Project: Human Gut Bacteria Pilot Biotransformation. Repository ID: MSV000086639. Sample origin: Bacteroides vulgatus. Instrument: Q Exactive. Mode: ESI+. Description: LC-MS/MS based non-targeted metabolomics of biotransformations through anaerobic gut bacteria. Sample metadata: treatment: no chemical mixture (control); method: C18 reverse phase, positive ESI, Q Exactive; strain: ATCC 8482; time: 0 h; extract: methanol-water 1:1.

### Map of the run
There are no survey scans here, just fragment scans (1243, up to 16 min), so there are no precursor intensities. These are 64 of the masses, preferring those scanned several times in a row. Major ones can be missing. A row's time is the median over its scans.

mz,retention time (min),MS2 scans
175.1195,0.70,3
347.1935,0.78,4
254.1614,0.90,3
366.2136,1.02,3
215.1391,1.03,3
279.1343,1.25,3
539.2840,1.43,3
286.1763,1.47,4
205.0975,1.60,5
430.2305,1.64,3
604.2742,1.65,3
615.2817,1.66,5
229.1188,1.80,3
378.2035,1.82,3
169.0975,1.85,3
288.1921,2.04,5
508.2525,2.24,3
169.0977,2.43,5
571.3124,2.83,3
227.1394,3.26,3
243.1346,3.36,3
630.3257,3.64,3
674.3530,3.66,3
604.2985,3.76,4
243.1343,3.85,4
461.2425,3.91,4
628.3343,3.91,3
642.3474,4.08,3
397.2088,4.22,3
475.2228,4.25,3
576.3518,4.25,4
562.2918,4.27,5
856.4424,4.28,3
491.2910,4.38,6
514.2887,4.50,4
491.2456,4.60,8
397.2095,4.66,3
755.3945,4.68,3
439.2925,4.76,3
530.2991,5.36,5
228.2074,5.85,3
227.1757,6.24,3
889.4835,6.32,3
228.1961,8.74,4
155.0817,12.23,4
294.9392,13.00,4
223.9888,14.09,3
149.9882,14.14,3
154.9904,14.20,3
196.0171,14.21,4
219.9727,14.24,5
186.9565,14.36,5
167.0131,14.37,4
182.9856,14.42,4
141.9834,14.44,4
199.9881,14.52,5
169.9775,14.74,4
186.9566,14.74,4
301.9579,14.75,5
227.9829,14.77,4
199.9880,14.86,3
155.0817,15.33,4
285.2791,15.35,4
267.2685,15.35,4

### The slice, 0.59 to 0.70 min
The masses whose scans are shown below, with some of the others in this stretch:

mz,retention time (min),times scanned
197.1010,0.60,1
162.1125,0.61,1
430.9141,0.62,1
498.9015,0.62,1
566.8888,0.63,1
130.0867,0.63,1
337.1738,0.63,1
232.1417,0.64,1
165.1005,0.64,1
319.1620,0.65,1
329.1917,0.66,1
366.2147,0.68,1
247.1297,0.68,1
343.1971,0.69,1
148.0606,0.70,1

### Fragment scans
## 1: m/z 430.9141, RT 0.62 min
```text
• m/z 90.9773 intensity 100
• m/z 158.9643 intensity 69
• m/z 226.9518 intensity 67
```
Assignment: Reads as salt cluster ion. Confidence 0.84.

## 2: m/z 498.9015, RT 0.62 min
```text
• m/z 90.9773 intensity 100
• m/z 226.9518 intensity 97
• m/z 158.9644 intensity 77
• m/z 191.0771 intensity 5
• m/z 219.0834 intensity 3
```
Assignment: Reads as salt cluster ion. Confidence 0.96.

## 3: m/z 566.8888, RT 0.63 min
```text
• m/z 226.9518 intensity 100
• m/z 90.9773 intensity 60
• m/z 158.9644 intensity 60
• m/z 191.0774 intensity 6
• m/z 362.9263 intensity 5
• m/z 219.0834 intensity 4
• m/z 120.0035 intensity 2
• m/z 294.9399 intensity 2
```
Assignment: Reads as salt cluster ion. Confidence 0.80.

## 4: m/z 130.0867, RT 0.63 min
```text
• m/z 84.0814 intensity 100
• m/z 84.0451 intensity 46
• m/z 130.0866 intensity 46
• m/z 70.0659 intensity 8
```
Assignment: Tentatively Pipecolic acid, O=C(O)C1CCCCN1 (C6H11NO2, [M+H]+). Confidence 0.70. Class: Carboxylic acids and derivatives.
Assigned peaks: 70.0659 = C4H8N+ loss of C2H4O2 | 84.0451 = C4H6NO+ loss of C2H6O | 84.0814 = C5H10N+ loss of CH2O2 | 130.0866 = C6H12NO2+ precursor
Candidates for C6H11NO2 [M+H]+, with the chance of each: Pipecolic acid, O=C(O)C1CCCCN1: 0.70 | not listed: 0.30

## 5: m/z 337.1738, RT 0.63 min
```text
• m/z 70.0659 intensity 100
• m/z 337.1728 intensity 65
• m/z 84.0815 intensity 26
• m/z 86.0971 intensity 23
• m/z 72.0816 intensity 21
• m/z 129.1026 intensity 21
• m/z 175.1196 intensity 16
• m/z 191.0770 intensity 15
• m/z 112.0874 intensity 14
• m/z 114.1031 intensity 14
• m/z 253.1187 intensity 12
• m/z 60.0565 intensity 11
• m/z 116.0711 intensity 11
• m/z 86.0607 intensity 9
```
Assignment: By mass alone: 129.1026 C6H13N2O+, 116.0711 C5H10NO2+, 114.1031 C5H12N3+, 112.0874 C5H10N3+, 86.0971 C5H12N+, 86.0607 C4H8NO+, 84.0815 C5H10N+, 72.0816 C4H10N+. Often a marker: 86.0971 (leucine or isoleucine immonium), 84.0815 (lysine or pipecolate immonium); isomers are possible.

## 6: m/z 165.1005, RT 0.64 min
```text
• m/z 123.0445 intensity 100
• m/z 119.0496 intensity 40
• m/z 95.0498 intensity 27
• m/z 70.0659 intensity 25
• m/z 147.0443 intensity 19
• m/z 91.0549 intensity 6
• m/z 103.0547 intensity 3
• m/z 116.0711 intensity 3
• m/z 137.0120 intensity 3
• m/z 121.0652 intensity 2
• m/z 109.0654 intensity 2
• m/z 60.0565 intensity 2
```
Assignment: Likely formula C9H12N2O ([M+H]+, ion C9H13N2O+). Some main peaks are unassigned, so the spectrum may be mixed.

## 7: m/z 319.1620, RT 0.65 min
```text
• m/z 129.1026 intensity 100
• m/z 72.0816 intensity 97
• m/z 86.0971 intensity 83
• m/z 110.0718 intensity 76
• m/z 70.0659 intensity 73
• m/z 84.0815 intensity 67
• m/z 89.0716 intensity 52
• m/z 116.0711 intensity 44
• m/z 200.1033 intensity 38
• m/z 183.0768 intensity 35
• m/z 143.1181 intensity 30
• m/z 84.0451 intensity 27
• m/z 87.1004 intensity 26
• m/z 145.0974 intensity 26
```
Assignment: Best ion formula, uncertain: C12H23N4O6+. This ion alone may not settle the call. Confidence 0.81.
Assigned peaks: 70.0659 = C4H8N+ | 72.0816 = C4H10N+ | 84.0451 = C4H6NO+ | 84.0815 = C5H10N+ | 86.0971 = C5H12N+ | 89.0716 = C3H9N2O+ | 110.0718 = C5H8N3+ | 116.0711 = C5H10NO2+ | 129.1026 = C6H13N2O+ | 143.1181 = C7H15N2O+ | 145.0974 = C6H13N2O2+ | 183.0768 = C8H11N2O3+ | 200.1033 = C8H14N3O3+

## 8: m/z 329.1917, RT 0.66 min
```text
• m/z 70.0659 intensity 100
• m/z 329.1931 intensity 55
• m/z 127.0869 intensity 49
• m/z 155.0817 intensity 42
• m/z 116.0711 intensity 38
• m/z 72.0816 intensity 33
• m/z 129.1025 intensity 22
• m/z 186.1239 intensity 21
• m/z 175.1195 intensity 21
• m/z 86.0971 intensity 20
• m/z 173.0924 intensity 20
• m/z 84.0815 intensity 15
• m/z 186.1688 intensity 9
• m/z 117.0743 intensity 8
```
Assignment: By mass alone: 129.1025 C6H13N2O+, 127.0869 C6H11N2O+, 116.0711 C5H10NO2+, 86.0971 C5H12N+, 84.0815 C5H10N+, 72.0816 C4H10N+. Often a marker: 86.0971 (leucine or isoleucine immonium), 84.0815 (lysine or pipecolate immonium); isomers are possible.

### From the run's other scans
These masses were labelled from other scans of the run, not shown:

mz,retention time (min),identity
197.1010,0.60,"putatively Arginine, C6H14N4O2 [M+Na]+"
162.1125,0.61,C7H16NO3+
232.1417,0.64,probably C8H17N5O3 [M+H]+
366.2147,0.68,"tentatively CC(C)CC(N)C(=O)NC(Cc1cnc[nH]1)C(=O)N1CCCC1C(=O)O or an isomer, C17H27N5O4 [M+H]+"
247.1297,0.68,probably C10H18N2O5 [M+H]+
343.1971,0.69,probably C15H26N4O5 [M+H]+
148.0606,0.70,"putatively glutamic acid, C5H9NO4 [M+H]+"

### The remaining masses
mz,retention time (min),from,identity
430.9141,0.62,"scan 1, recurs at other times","probably a salt cluster ion (perhaps background, or a peak's tail)"
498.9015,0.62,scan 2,probably a salt cluster ion
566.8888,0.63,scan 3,probably a salt cluster ion
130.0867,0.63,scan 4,"tentatively Pipecolic acid, C6H11NO2 [M+H]+"
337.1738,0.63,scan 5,unknown
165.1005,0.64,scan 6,probably C9H12N2O [M+H]+ (the spectrum may be mixed)
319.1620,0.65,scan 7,tentatively C12H23N4O6+
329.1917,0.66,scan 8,unknown